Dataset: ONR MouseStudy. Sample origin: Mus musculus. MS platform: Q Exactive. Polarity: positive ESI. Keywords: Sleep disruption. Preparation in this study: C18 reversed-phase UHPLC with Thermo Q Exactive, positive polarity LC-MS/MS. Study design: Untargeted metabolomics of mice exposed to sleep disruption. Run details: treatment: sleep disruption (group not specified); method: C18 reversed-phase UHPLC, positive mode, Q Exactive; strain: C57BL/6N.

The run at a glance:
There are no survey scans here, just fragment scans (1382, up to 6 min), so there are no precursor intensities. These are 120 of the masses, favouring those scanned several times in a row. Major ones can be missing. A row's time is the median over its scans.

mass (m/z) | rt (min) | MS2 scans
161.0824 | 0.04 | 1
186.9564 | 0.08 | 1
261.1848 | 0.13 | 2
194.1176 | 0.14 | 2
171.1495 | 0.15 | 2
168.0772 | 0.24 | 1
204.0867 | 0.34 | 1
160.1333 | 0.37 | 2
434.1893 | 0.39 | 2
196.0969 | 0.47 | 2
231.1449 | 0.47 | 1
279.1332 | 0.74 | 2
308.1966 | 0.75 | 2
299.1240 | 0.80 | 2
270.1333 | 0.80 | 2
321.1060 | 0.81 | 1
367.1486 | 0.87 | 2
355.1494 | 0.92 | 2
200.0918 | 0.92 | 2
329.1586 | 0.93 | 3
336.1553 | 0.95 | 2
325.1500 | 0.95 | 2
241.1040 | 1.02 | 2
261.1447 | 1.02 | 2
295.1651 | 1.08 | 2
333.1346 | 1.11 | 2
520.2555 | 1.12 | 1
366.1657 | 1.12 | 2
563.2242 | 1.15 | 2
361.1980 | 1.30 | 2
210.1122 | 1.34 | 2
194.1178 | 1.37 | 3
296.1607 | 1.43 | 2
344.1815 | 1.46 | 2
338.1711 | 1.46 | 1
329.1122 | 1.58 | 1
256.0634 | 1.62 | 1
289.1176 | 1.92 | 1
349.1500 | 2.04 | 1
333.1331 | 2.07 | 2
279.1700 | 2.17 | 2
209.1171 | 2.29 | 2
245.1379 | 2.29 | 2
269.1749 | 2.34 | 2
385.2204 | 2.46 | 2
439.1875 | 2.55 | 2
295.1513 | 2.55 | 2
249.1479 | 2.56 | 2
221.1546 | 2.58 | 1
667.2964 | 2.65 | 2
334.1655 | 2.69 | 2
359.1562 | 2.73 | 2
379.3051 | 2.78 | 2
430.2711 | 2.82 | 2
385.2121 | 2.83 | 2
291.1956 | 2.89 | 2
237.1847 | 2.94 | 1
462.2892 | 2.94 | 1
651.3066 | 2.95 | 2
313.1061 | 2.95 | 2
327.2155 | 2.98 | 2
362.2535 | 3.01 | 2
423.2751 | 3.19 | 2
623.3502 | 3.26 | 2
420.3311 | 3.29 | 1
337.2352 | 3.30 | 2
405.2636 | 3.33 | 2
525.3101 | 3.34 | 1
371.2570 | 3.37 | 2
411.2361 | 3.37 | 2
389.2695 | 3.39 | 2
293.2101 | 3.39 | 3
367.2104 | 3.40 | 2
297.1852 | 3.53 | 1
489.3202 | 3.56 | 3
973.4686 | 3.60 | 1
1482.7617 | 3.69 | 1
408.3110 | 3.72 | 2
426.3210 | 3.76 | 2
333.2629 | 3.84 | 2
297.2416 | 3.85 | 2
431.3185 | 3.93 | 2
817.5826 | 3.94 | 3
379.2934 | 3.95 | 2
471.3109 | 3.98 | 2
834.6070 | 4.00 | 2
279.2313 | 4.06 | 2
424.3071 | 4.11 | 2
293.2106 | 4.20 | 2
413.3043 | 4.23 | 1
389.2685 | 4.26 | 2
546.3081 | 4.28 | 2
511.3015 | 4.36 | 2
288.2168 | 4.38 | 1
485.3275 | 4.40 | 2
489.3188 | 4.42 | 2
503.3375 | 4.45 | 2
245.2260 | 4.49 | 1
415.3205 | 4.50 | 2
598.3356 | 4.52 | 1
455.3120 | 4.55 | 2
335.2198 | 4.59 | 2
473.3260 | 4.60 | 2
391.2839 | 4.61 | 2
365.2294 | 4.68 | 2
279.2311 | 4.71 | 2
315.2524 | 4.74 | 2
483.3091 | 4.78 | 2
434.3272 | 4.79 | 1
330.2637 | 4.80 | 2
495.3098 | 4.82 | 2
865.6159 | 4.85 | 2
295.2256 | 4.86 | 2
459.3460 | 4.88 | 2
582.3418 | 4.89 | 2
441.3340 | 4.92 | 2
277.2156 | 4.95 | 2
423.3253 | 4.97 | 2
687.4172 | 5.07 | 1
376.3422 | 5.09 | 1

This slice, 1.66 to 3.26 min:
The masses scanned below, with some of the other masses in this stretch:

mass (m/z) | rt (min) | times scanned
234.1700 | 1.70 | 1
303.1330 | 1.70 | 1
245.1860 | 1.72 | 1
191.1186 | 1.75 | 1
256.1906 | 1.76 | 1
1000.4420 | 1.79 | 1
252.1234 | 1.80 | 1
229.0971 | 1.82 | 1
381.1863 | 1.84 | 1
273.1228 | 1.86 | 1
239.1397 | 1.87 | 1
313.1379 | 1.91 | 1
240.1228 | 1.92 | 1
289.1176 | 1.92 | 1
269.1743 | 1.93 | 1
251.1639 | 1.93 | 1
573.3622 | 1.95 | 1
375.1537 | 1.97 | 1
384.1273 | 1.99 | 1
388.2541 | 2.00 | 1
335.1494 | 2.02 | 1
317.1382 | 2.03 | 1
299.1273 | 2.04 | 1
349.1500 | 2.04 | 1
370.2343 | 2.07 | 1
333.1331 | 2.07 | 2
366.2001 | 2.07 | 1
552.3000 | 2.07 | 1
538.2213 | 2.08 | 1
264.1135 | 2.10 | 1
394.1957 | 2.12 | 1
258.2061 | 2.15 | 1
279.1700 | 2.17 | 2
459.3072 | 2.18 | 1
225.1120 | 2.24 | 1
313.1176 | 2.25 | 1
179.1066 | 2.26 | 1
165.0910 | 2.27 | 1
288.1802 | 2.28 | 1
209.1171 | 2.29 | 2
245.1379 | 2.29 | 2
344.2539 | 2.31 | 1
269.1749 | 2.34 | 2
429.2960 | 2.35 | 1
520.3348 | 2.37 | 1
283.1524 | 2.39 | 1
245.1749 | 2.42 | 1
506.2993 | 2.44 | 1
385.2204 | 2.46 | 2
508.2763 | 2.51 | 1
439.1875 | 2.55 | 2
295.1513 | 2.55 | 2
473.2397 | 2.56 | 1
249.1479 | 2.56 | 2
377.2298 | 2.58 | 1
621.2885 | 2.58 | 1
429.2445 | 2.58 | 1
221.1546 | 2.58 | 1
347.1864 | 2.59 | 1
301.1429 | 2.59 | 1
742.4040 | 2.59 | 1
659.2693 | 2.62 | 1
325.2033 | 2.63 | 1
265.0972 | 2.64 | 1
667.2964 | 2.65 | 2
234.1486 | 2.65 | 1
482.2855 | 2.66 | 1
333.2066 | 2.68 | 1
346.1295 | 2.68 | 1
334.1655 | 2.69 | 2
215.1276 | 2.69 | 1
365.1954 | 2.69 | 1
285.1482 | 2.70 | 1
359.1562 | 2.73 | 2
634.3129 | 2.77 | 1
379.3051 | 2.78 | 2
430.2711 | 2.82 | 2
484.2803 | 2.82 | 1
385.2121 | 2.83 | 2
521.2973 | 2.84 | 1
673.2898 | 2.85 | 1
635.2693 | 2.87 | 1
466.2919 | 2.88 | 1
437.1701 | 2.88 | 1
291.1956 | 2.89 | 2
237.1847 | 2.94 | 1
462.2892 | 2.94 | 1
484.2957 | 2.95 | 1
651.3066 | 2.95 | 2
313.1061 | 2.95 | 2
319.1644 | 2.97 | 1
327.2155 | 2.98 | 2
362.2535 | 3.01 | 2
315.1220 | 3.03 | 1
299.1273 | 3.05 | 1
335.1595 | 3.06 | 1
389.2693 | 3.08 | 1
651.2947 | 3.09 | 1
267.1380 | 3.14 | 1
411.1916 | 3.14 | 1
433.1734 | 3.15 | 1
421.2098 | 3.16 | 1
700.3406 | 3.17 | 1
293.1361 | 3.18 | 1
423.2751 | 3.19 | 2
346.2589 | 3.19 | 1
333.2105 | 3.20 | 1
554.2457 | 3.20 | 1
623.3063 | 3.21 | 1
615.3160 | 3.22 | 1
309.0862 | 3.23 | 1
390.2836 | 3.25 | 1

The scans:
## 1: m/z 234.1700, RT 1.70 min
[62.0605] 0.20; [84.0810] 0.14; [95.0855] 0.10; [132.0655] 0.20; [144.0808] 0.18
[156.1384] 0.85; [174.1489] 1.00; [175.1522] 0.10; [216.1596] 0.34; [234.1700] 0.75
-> C11H24NO4+; most likely C11H23NO4 as [M+H]+. No structure assigned.
Peak assignments: 62.0605 = C2H8NO+ | 84.0810 = C5H10N+ | 95.0855 = C7H11+ | 132.0655 = C5H10NO3+ | 156.1384 = C9H18NO+ loss of C2H6O3 | 174.1489 = C9H20NO2+ loss of C2H4O2 | 216.1596 = C11H22NO3+ loss of H2O | 234.1700 = precursor
Chance of each structure for C11H23NO4 [M+H]+: 11% CCCCCC(O)C(CC(=O)O)NCCO (in silico) | 89% something else

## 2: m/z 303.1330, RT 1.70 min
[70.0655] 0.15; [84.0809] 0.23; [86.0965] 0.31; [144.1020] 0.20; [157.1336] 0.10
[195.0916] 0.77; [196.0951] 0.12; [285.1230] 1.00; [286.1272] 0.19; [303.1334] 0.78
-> C16H19N2O4+; most likely C16H18N2O4 as [M+H]+. No structure assigned.
Peak assignments: 70.0655 = C4H8N+ | 84.0809 = C5H10N+ | 86.0965 = C5H12N+ | 144.1020 = C7H14NO2+ | 195.0916 = C13H11N2+ | 285.1230 = C16H17N2O3+ loss of H2O | 303.1334 = precursor
Chance of each structure for C16H18N2O4 [M+H]+: 52% Aspergillspin B, OCC(O)C(O)CC(O)c1nccc2c1[nH]c1ccccc12 | 48% something else

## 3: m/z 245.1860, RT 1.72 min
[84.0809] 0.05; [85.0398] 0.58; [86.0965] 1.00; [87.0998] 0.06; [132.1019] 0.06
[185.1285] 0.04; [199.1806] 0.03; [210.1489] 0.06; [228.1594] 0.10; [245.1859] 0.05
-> C12H25N2O3+; most likely C12H24N2O3 as [M+H]+. No structure assigned.
Peak assignments: 84.0809 = C5H10N+ | 85.0398 = C3H5N2O+ | 86.0965 = C5H12N+ | 132.1019 = C6H14NO2+ | 210.1489 = C12H20NO2+ loss of H2O + NH3 | 228.1594 = C12H22NO3+ loss of NH3 | 245.1859 = precursor
Chance of each structure for C12H24N2O3 [M+H]+: 8% H-Leu-Ile-OH, CCC(C)C(NC(=O)C(N)CC(C)C)C(=O)O | 5% Leucylleucine, CC(C)CC(N)C(=O)NC(CC(C)C)C(=O)O | 87% something else

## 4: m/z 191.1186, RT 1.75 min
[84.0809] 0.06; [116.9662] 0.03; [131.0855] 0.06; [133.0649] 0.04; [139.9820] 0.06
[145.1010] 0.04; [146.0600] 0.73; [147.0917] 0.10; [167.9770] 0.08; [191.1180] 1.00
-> Composition C11H15N2O+; not identified further.
Peak assignments: 84.0809 = C5H10N+ | 131.0855 = C10H11+ loss of CH4N2O | 133.0649 = C9H9O+ loss of C2H6N2 | 146.0600 = C9H8NO+ loss of C2H7N | 147.0917 = C9H11N2+ loss of C2H4O | 191.1180 = precursor

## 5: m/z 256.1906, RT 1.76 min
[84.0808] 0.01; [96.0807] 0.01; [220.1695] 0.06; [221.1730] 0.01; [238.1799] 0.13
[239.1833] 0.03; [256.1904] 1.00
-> C14H26NO3+; most likely C14H25NO3 as [M+H]+. No structure assigned.
Peak assignments: 84.0808 = C5H10N+ | 96.0807 = C6H10N+ | 220.1695 = C14H22NO+ loss of 2 H2O | 238.1799 = C14H24NO2+ loss of H2O | 256.1904 = precursor

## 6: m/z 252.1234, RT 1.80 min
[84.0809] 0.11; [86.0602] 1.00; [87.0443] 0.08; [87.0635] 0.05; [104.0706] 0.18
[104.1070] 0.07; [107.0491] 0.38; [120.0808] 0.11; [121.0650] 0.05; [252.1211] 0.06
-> C13H18NO4+; most likely C13H17NO4 as [M+H]+. No structure assigned.
Peak assignments: 84.0809 = C5H10N+ | 86.0602 = C4H8NO+ | 87.0443 = C4H7O2+ | 104.0706 = C4H10NO2+ | 104.1070 = C5H14NO+ | 107.0491 = C7H7O+ | 120.0808 = C8H10N+ | 121.0650 = C8H9O+ | 252.1211 = precursor
Chance of each structure for C13H17NO4 [M+H]+: 17% O=C(O)CCCNC(=O)CCc1ccc(O)cc1 (in silico) | 83% something else

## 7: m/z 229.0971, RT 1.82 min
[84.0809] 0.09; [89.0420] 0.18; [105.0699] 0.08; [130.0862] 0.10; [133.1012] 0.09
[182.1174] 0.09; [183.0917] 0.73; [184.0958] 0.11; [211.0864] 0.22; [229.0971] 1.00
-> C13H13N2O2+; most likely C13H12N2O2 as [M+H]+. No structure assigned.
Peak assignments: 105.0699 = C8H9+ | 183.0917 = C12H11N2+ loss of CH2O2 | 211.0864 = C13H11N2O+ loss of H2O | 229.0971 = precursor

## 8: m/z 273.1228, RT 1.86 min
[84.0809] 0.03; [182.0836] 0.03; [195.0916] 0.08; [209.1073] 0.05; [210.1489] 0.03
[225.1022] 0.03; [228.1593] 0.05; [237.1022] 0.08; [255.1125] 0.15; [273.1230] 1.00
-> Composition C15H17N2O3+; not identified further.
Peak assignments: 84.0809 = C5H10N+ | 182.0836 = C12H10N2+• | 195.0916 = C13H11N2+ loss of C2H6O3 | 209.1073 = C14H13N2+ loss of CH2O2 + H2O | 225.1022 = C14H13N2O+ loss of CH4O2 | 237.1022 = C15H13N2O+ loss of 2 H2O | 255.1125 = C15H15N2O2+ loss of H2O | 273.1230 = precursor

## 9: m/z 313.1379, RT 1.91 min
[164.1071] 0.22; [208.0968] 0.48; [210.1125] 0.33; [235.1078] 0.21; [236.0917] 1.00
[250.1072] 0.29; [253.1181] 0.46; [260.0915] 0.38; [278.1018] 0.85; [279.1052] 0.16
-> Composition C14H21N2O6+; not identified further. Class: Carboxylic acids and derivatives.
Peak assignments: 164.1071 = C10H14NO+ | 208.0968 = C11H14NO3+ | 210.1125 = C11H16NO3+ | 235.1078 = C12H15N2O3+ loss of C2H6O3 | 236.0917 = C12H14NO4+ loss of C2H7NO2 | 250.1072 = C13H16NO4+ loss of CH5NO2 | 253.1181 = C12H17N2O4+ loss of C2H4O2 | 260.0915 = C14H14NO4+ loss of 2 H2O + NH3 | 278.1018 = C14H16NO5+ loss of H2O + NH3

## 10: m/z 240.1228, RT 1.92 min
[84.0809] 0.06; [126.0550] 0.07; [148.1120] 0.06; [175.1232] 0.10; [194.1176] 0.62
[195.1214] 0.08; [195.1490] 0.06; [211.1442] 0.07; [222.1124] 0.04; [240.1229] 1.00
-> C12H18NO4+; most likely C12H17NO4 as [M+H]+. No structure assigned. Class: Carboxylic acids and derivatives.
Peak assignments: 84.0809 = C5H10N+ | 126.0550 = C6H8NO2+ | 148.1120 = C10H14N+ loss of C2H4O4 | 194.1176 = C11H16NO2+ loss of CH2O2 | 222.1124 = C12H16NO3+ loss of H2O | 240.1229 = precursor

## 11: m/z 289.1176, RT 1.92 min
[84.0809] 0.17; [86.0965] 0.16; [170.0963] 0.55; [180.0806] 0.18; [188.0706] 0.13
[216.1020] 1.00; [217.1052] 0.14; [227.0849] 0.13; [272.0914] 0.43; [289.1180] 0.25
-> C15H17N2O4+; most likely C15H16N2O4 as [M+H]+. No structure assigned.
Peak assignments: 84.0809 = C5H10N+ | 86.0965 = C5H12N+ | 170.0963 = C12H12N+ | 180.0806 = C13H10N+ | 188.0706 = C11H10NO2+ | 216.1020 = C13H14NO2+ loss of C2H3NO2 | 272.0914 = C15H14NO4+ loss of NH3 | 289.1180 = precursor
Chance of each structure for C15H16N2O4 [M+H]+: 38% O=C(O)CCC1NC(C(=O)O)Cc2c1[nH]c1ccccc21 | 62% something else

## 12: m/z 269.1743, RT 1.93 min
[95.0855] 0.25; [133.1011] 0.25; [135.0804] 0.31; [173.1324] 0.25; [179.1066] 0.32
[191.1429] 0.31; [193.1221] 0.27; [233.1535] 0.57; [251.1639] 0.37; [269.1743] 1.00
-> Composition C15H25O4+; not identified further.
Peak assignments: 95.0855 = C7H11+ | 135.0804 = C9H11O+ | 173.1324 = C13H17+ | 179.1066 = C11H15O2+ loss of C4H10O2 | 191.1429 = C13H19O+ loss of C2H6O3 | 193.1221 = C12H17O2+ loss of C3H8O2 | 233.1535 = C15H21O2+ loss of 2 H2O | 251.1639 = C15H23O3+ loss of H2O | 269.1743 = precursor

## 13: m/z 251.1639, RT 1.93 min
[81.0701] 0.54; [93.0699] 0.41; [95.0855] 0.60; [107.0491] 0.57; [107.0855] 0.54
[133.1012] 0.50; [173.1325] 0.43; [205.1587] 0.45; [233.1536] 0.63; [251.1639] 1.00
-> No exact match. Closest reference: 5-hydroxyculmorin, CC1(C)C(O)CCC2(C)C3C(O)CC2(C)C(O)C31 ([M+H-H2O]+ 237.1849), shifted by +13.9793 (+O -H2). (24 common, 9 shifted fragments) That gives C15H23O3+. The formula is firmer than the structure.
Peak assignments: 81.0701 = C6H9+ | 93.0699 = C7H9+ | 95.0855 = C7H11+ | 107.0491 = C7H7O+ | 107.0855 = C8H11+ | 173.1325 = C13H17+ loss of C2H6O3 | 205.1587 = C14H21O+ loss of CH2O2 | 233.1536 = C15H21O2+ loss of H2O | 251.1639 = precursor

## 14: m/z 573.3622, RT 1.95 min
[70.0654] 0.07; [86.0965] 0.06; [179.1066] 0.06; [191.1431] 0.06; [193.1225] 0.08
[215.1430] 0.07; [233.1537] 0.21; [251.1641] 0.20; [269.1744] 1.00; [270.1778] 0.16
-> Composition C30H53O10+; not identified further.
Peak assignments: 179.1066 = C11H15O2+ | 191.1431 = C13H19O+ | 193.1225 = C12H17O2+ | 215.1430 = C15H19O+ | 233.1537 = C15H21O2+ | 251.1641 = C15H23O3+ | 269.1744 = C15H25O4+

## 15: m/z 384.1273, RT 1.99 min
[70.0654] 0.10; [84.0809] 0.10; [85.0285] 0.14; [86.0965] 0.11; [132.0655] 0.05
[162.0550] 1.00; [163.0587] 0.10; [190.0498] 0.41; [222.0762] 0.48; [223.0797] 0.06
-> C17H22NO9+; most likely C17H21NO9 as [M+H]+. No structure assigned.
Peak assignments: 70.0654 = C4H8N+ | 84.0809 = C5H10N+ | 85.0285 = C4H5O2+ | 86.0965 = C5H12N+ | 132.0655 = C5H10NO3+ | 162.0550 = C9H8NO2+ | 190.0498 = C10H8NO3+ | 222.0762 = C11H12NO4+

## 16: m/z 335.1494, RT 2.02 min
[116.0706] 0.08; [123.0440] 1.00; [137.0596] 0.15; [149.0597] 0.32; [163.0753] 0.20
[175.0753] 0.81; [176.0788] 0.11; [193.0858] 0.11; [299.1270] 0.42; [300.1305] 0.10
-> C18H23O6+; most likely C18H22O6 as [M+H]+. No structure assigned.
Peak assignments: 123.0440 = C7H7O2+ | 137.0596 = C8H9O2+ | 149.0597 = C9H9O2+ | 163.0753 = C10H11O2+ | 175.0753 = C11H11O2+ | 193.0858 = C11H13O3+ | 299.1270 = C18H19O4+ loss of 2 H2O

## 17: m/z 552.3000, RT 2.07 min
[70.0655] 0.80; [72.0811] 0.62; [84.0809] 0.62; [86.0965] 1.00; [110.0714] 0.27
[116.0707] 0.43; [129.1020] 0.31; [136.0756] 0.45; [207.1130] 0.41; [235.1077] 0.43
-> By mass alone: 116.0707 C5H10NO2+, 86.0965 C5H12N+, 84.0809 C5H10N+, 72.0811 C4H10N+, 70.0655 C4H8N+. Commonly read as 86.0965 (leucine or isoleucine immonium), 84.0809 (lysine or pipecolate immonium), 70.0655 (proline immonium), though other structures fit.

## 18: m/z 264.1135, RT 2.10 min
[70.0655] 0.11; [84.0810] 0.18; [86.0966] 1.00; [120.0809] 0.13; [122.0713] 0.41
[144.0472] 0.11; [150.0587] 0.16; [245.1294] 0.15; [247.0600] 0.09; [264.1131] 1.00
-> Ranked ion formulas (unconfirmed): C16H14N3O+ 0.35. By mass alone: 120.0809 C8H10N+, 86.0966 C5H12N+, 84.0810 C5H10N+, 70.0655 C4H8N+. Commonly read as 86.0966 (leucine or isoleucine immonium), 84.0810 (lysine or pipecolate immonium), though other structures fit.

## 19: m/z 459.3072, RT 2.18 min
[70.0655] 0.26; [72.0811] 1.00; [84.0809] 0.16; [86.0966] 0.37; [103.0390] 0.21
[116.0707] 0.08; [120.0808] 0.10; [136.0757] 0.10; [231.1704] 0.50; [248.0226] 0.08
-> Ranked ion formulas (unconfirmed): C23H43N2O7+ 0.10. By mass alone: 120.0808 C8H10N+, 116.0707 C5H10NO2+, 103.0390 C4H7O3+, 86.0966 C5H12N+, 84.0809 C5H10N+, 72.0811 C4H10N+, 70.0655 C4H8N+. Commonly read as 86.0966 (leucine or isoleucine immonium), 84.0809 (lysine or pipecolate immonium), 70.0655 (proline immonium), though other structures fit.

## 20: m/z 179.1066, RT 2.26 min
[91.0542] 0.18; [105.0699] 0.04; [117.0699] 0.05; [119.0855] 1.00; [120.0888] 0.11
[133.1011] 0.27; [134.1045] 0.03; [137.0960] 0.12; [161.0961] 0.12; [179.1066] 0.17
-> Composition C11H15O2+; not identified further.
Peak assignments: 91.0542 = C7H7+ loss of C4H8O2 | 105.0699 = C8H9+ loss of C3H6O2 | 117.0699 = C9H9+ loss of C2H6O2 | 119.0855 = C9H11+ loss of C2H4O2 | 137.0960 = C9H13O+ loss of C2H2O | 161.0961 = C11H13O+ loss of H2O | 179.1066 = precursor

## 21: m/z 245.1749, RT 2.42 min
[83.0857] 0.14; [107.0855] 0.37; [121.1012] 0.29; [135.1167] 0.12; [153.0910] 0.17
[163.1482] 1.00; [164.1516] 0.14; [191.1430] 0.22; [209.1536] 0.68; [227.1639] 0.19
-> Level 3: related to the [M+H]+ ion of 3-hydroxylauric acid, CCCCCCCCCC(O)CC(=O)O, with +CO (+27.9949 Da). 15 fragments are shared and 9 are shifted. Ion C13H25O4+, neutral C13H24O4. The scaffold is a hypothesis.
Peak assignments: 83.0857 = C6H11+ | 107.0855 = C8H11+ | 135.1167 = C10H15+ | 163.1482 = C12H19+ | 191.1430 = C13H19O+ loss of 3 H2O | 209.1536 = C13H21O2+ loss of 2 H2O | 227.1639 = C13H23O3+ loss of H2O

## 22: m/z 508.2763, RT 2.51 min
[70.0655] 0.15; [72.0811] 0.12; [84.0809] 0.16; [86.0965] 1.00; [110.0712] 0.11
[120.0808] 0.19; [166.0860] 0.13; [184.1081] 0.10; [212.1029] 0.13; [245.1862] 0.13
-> C24H38N5O7+; most likely C24H37N5O7 as [M+H]+. No structure assigned.
Peak assignments: 70.0655 = C4H8N+ | 72.0811 = C4H10N+ | 84.0809 = C5H10N+ | 86.0965 = C5H12N+ | 110.0712 = C5H8N3+ | 120.0808 = C8H10N+ | 166.0860 = C9H12NO2+ | 184.1081 = C8H14N3O2+ | 212.1029 = C9H14N3O3+ | 245.1862 = C12H25N2O3+
Chance of each structure for C24H37N5O7 [M+H]+: 18% CC(C)CC(NC(=O)C(NC(=O)C(N)CCC(N)=O)C(C)O)C(=O)NC(Cc1ccccc1)C(=O)O (in silico) | 82% something else

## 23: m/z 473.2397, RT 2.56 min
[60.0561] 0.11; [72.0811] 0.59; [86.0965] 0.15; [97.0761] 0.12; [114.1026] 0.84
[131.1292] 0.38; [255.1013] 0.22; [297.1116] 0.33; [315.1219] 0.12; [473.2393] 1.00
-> C24H33N4O6+; most likely C24H32N4O6 as [M+H]+. No structure assigned.
Peak assignments: 72.0811 = C4H10N+ | 86.0965 = C5H12N+ | 97.0761 = C5H9N2+ | 114.1026 = C5H12N3+ | 131.1292 = C5H15N4+ | 255.1013 = C16H15O3+ | 297.1116 = C18H17O4+ | 315.1219 = C18H19O5+ | 473.2393 = precursor

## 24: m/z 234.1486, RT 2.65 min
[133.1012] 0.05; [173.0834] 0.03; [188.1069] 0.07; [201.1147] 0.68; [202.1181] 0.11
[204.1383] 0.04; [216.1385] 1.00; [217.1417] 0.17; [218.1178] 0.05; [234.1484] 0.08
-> Composition C14H20NO2+; not identified further.
Peak assignments: 188.1069 = C12H14NO+ loss of C2H6O | 201.1147 = C13H15NO+• | 216.1385 = C14H18NO+ loss of H2O | 218.1178 = C13H16NO2+ loss of CH4 | 234.1484 = precursor

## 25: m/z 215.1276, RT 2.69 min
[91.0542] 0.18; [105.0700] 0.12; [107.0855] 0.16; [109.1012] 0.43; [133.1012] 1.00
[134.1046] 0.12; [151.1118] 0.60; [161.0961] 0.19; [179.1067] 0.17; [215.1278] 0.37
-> Composition C11H19O4+; not identified further.
Peak assignments: 91.0542 = C7H7+ | 105.0700 = C8H9+ | 107.0855 = C8H11+ | 109.1012 = C8H13+ | 151.1118 = C10H15O+ loss of CH2O2 + H2O | 161.0961 = C11H13O+ loss of 3 H2O | 179.1067 = C11H15O2+ loss of 2 H2O | 215.1278 = precursor

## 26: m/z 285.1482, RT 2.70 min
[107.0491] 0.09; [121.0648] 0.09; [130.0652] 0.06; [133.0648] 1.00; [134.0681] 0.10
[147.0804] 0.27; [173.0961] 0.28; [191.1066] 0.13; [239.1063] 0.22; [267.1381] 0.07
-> Composition C18H21O3+; not identified further.
Peak assignments: 107.0491 = C7H7O+ | 121.0648 = C8H9O+ | 133.0648 = C9H9O+ | 147.0804 = C10H11O+ | 173.0961 = C12H13O+ | 191.1066 = C12H15O2+ loss of C6H6O | 239.1063 = C16H15O2+ loss of C2H6O | 267.1381 = C18H19O2+ loss of H2O

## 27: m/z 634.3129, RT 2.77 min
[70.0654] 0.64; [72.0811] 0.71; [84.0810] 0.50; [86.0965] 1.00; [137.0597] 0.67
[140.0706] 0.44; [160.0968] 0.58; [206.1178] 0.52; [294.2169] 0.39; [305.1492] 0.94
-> By mass alone: 86.0965 C5H12N+, 84.0810 C5H10N+, 72.0811 C4H10N+, 70.0654 C4H8N+. Commonly read as 86.0965 (leucine or isoleucine immonium), 84.0810 (lysine or pipecolate immonium), 70.0654 (proline immonium), though other structures fit.

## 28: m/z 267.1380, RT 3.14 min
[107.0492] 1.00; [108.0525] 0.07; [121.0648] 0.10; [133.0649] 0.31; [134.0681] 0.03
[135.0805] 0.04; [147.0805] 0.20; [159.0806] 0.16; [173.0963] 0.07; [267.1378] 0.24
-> C18H19O2+; most likely C18H18O2 as [M+H]+. No structure assigned.
Peak assignments: 107.0492 = C7H7O+ | 121.0648 = C8H9O+ | 133.0649 = C9H9O+ | 135.0805 = C9H11O+ | 147.0805 = C10H11O+ | 159.0806 = C11H11O+ | 173.0963 = C12H13O+ loss of C6H6O | 267.1378 = precursor
Chance of each structure for C18H18O2 [M+H]+: 8% 4b,5,6,10b,11,12-hexahydrochrysene-2,8-diol, Oc1ccc2c(c1)CCC1c3ccc(O)cc3CCC21 | 5% Oc1ccc2c(c1)CCC1(C2)Cc2ccc(O)cc2C1 | 4% Oc1ccc2c(c1)CC1(CC2)Cc2ccc(O)cc2C1 | 83% something else

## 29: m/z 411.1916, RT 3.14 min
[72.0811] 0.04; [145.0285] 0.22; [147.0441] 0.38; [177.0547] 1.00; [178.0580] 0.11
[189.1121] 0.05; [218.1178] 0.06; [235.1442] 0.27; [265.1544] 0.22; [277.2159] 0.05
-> Likely COc1cc(C=CC(=O)NCCCCNC(=O)C=Cc2ccc(O)cc2)ccc1O (C23H26N2O5, [M+H]+).
Peak assignments: 72.0811 = C4H10N+ | 145.0285 = C9H5O2+ | 147.0441 = C9H7O2+ coumaroyl acylium | 177.0547 = C10H9O3+ feruloyl acylium | 189.1121 = C9H17O4+ | 218.1178 = C13H16NO2+ | 235.1442 = C13H19N2O2+ | 265.1544 = C14H21N2O3+
Chance of each structure for C23H26N2O5 [M+H]+: 72% COc1cc(C=CC(=O)NCCCCNC(=O)C=Cc2ccc(O)cc2)ccc1O | 4% Coumaroyl feruloylputrescine, COc1cc(C=CC(=O)N(CCCCN)C(=O)C=Cc2ccc(O)cc2)ccc1O | 24% something else

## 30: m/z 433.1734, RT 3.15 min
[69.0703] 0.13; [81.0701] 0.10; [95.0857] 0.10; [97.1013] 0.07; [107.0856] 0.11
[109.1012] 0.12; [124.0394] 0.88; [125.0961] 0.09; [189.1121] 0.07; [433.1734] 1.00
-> Appears at about the same time as scan 29, and the two masses fit one molecule, C23H26N2O5, as [M+H]+ there and [M+Na]+ here. Tentatively COc1cc(C=CC(=O)NCCCCNC(=O)C=Cc2ccc(O)cc2)ccc1O (C23H26N2O5, [M+Na]+). This ion alone may not settle the call.
Peak assignments: 69.0703 = C5H9+ | 81.0701 = C6H9+ | 95.0857 = C7H11+ | 97.1013 = C7H13+ | 107.0856 = C8H11+ | 109.1012 = C8H13+ | 124.0394 = C6H6NO2+ | 125.0961 = C8H13O+ | 189.1121 = C9H17O4+ | 433.1734 = precursor

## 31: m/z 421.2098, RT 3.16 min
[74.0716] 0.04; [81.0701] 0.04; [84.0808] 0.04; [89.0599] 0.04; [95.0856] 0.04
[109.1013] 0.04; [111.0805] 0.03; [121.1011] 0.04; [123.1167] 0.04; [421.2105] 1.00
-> C23H30N2NaO4+; most likely C23H30N2O4 as [M+Na]+. No structure assigned. This ion alone may not settle the call.
Peak assignments: 81.0701 = C6H9+ | 84.0808 = C5H10N+ | 95.0856 = C7H11+ | 109.1013 = C8H13+ | 111.0805 = C7H11O+ | 123.1167 = C9H15+ | 421.2105 = precursor

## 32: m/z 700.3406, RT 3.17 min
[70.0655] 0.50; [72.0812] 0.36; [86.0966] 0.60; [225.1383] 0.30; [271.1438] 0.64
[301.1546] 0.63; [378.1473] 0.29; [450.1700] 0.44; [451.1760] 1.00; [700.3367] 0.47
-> By mass alone: 86.0966 C5H12N+, 72.0812 C4H10N+, 70.0655 C4H8N+. Commonly read as 86.0966 (leucine or isoleucine immonium), 70.0655 (proline immonium), though other structures fit.

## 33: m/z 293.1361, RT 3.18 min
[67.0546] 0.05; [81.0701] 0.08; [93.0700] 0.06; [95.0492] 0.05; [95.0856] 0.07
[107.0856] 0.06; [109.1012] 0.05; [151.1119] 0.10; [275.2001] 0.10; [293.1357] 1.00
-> By mass alone: 109.1012 C8H13+, 107.0856 C8H11+, 95.0856 C7H11+, 93.0700 C7H9+, 81.0701 C6H9+, 67.0546 C5H7+.

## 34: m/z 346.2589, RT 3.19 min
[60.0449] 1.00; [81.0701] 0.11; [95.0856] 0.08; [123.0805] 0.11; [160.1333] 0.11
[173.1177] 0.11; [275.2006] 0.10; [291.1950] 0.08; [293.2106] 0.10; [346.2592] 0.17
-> Tentative composition C18H36NO5+.
Peak assignments: 60.0449 = C2H6NO+ | 81.0701 = C6H9+ | 95.0856 = C7H11+ | 123.0805 = C8H11O+ | 160.1333 = C8H18NO2+ | 173.1177 = C9H17O3+ | 275.2006 = C18H27O2+ | 293.2106 = C18H29O3+ loss of 2 H2O + NH3 | 346.2592 = precursor

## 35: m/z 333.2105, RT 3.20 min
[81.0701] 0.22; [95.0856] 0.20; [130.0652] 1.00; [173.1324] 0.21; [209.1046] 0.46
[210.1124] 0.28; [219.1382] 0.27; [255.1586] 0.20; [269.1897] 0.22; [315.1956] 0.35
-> By mass alone: 173.1324 C13H17+, 130.0652 C9H8N+, 95.0856 C7H11+, 81.0701 C6H9+. Commonly read as 130.0652 (indole methylene), though other structures fit.

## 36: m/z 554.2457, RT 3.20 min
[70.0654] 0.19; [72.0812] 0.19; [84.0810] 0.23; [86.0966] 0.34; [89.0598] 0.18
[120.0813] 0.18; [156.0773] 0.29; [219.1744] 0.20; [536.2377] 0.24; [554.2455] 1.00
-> Precursor loses H2O to 536.2377. By mass alone: 120.0813 C8H10N+, 89.0598 C4H9O2+, 86.0966 C5H12N+, 84.0810 C5H10N+, 72.0812 C4H10N+, 70.0654 C4H8N+. Commonly read as 120.0813 (phenylalanine immonium), 89.0598 (polyethylene glycol unit), 86.0966 (leucine or isoleucine immonium), though other structures fit.

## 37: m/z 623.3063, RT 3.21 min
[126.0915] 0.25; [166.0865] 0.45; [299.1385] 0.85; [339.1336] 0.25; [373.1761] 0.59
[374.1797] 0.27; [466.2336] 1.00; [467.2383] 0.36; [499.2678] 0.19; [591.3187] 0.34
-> C33H43N4O8+; most likely C33H42N4O8 as [M+H]+. No structure assigned. A better scan would help confirm this.
Peak assignments: 126.0915 = C7H12NO+ | 166.0865 = C9H12NO2+ | 299.1385 = C17H19N2O3+ | 339.1336 = C19H19N2O4+ | 373.1761 = C20H25N2O5+ | 466.2336 = C26H32N3O5+

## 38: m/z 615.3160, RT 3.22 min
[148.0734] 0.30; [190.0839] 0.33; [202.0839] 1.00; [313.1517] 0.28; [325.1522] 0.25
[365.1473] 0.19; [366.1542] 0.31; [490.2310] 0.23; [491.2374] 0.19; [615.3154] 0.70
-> Tentatively Urobilinogen, CCC1=C(C)C(Cc2[nH]c(Cc3[nH]c(CC4NC(=O)C(C)=C4CC)c(C)c3CCC(=O)O)c(CCC(=O)O)c2C)NC1=O (C33H44N4O6, [M+Na]+).
Peak assignments: 148.0734 = C7H11NNaO+ | 190.0839 = C9H13NNaO2+ | 202.0839 = C10H13NNaO2+ | 491.2374 = C28H36NaO6+ | 615.3154 = precursor
Chance of each structure for C33H44N4O6 [M+Na]+: 64% Urobilinogen, CCC1=C(C)C(Cc2[nH]c(Cc3[nH]c(CC4NC(=O)C(C)=C4CC)c(C)c3CCC(=O)O)c(CCC(=O)O)c2C)NC1=O | 4% CCC1=C(C)C(Cc2[nH]c(Cc3[nH]c(CC4NC(=O)C(CC)=C4C)c(C)c3CCC(=O)O)c(CCC(=O)O)c2C)NC1=O | 32% something else

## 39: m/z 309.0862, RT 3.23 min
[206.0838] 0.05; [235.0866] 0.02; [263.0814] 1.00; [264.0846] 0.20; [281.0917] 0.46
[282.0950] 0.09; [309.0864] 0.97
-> Likely Flazin, O=C(O)c1cc2c([nH]c3ccccc32)c(-c2ccc(CO)o2)n1 (C17H12N2O4, [M+H]+).
Peak assignments: 263.0814 = C16H11N2O2+ loss of CH2O2 | 281.0917 = C16H13N2O3+ loss of CO | 309.0864 = precursor
Chance of each structure for C17H12N2O4 [M+H]+: 75% Flazin, O=C(O)c1cc2c([nH]c3ccccc32)c(-c2ccc(CO)o2)n1 | 25% something else

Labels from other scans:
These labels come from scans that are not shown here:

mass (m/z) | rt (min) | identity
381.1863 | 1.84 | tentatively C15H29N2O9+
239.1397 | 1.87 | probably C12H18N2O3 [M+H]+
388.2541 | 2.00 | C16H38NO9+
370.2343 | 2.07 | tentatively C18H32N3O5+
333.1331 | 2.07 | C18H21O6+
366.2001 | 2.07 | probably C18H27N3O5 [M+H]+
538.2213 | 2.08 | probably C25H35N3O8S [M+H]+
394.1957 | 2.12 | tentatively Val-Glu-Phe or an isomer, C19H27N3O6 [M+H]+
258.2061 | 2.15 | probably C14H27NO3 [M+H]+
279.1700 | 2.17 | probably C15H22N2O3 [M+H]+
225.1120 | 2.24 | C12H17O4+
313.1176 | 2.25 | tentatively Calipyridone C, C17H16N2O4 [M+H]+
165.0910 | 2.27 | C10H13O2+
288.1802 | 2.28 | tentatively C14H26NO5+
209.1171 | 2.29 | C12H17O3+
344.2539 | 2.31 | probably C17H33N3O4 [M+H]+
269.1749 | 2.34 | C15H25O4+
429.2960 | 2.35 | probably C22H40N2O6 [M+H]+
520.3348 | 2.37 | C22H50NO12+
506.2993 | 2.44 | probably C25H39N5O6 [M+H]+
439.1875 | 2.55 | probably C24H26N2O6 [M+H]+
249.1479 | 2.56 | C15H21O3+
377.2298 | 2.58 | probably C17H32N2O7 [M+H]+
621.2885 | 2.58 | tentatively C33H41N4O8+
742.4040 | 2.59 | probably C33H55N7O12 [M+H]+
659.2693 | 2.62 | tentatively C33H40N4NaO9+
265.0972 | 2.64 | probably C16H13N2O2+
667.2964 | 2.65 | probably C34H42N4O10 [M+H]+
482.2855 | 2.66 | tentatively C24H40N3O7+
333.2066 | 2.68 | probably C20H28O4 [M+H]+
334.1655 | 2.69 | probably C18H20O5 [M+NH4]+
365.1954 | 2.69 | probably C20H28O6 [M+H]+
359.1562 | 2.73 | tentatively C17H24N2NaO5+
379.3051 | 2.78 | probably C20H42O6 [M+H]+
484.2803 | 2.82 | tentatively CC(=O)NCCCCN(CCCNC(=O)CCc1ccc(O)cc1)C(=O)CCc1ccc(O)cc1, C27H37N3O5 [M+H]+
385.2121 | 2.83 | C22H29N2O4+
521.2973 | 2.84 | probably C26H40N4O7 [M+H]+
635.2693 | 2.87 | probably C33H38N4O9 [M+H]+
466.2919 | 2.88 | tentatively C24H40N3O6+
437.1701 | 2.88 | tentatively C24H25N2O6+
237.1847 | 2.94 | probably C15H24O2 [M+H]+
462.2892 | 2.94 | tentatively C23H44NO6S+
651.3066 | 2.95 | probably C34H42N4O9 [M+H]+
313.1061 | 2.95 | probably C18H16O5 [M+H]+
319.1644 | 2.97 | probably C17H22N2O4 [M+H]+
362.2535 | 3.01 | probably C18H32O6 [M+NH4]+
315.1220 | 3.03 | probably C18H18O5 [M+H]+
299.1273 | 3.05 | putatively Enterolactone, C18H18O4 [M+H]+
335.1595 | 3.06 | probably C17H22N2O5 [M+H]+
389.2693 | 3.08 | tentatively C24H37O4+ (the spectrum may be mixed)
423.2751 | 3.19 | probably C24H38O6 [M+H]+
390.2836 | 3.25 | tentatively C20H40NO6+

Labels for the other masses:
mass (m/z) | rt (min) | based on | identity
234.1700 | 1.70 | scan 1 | probably C11H23NO4 [M+H]+
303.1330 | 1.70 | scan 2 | probably C16H18N2O4 [M+H]+
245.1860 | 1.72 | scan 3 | probably C12H24N2O3 [M+H]+
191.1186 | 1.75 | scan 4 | C11H15N2O+
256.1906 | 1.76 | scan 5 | probably C14H25NO3 [M+H]+
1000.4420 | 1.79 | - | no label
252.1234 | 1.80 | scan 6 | probably C13H17NO4 [M+H]+
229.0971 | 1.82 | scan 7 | probably C13H12N2O2 [M+H]+
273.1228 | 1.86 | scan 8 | C15H17N2O3+
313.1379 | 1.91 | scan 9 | C14H21N2O6+
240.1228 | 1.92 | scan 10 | probably C12H17NO4 [M+H]+
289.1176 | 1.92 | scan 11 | probably C15H16N2O4 [M+H]+
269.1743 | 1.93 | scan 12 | C15H25O4+
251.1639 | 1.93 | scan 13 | C15H23O3+
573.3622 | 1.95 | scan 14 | C30H53O10+
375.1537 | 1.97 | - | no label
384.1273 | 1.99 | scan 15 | probably C17H21NO9 [M+H]+
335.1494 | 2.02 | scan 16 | probably C18H22O6 [M+H]+
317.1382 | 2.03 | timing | probably [M+H-H2O]+ of the molecule that gives 335.1494 (C18H22O6)
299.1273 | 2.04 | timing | probably [M+H-2H2O]+ of the molecule that gives 335.1494 (C18H22O6)
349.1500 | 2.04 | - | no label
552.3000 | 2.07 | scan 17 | no label
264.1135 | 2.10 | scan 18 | no label
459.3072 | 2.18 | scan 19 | no label
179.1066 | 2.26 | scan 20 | C11H15O2+
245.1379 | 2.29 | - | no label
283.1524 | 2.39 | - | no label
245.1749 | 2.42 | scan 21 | probably C13H24O4 [M+H]+
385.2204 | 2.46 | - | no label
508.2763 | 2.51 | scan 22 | probably C24H37N5O7 [M+H]+
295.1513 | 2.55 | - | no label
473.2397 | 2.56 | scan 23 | probably C24H32N4O6 [M+H]+
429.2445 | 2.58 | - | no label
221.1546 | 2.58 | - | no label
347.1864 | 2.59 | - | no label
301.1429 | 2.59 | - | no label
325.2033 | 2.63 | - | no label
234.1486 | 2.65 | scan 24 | C14H20NO2+
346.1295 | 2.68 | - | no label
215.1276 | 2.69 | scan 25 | C11H19O4+
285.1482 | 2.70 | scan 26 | C18H21O3+
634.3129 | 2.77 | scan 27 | no label
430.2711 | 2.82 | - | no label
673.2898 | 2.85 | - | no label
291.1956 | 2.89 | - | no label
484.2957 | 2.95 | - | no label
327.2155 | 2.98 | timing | probably [M+H-H2O]+ of the molecule that gives 362.2535 (C18H32O6)
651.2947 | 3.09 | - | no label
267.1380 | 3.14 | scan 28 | probably C18H18O2 [M+H]+
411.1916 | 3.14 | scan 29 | likely COc1cc(C=CC(=O)NCCCCNC(=O)C=Cc2ccc(O)cc2)ccc1O, C23H26N2O5 [M+H]+
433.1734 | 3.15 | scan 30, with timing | probably [M+Na]+ of the molecule that gives 411.1916 (C23H26N2O5)
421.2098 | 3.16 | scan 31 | probably C23H30N2O4 [M+Na]+
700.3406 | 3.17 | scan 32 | no label
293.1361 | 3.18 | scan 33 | no label
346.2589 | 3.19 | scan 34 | tentatively C18H36NO5+
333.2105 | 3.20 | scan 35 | no label
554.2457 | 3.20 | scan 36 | no label
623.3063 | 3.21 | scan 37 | probably C33H42N4O8 [M+H]+
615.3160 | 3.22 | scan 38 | tentatively Urobilinogen, C33H44N4O6 [M+Na]+
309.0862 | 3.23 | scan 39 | likely Flazin, C17H12N2O4 [M+H]+

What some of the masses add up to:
- At 2.02 min, 3 masses probably come from one molecule, C18H22O6: 335.1494 [M+H]+, 317.1382 [M+H-H2O]+ and 299.1273 [M+H-2H2O]+.
- At 3.01 min, 2 masses probably come from one molecule, C18H32O6: 362.2535 [M+NH4]+ and 327.2155 [M+H-H2O]+.
- At 3.14 min, 2 masses probably come from one molecule, likely COc1cc(C=CC(=O)NCCCCNC(=O)C=Cc2ccc(O)cc2)ccc1O (C23H26N2O5): 411.1916 [M+H]+ and 433.1734 [M+Na]+.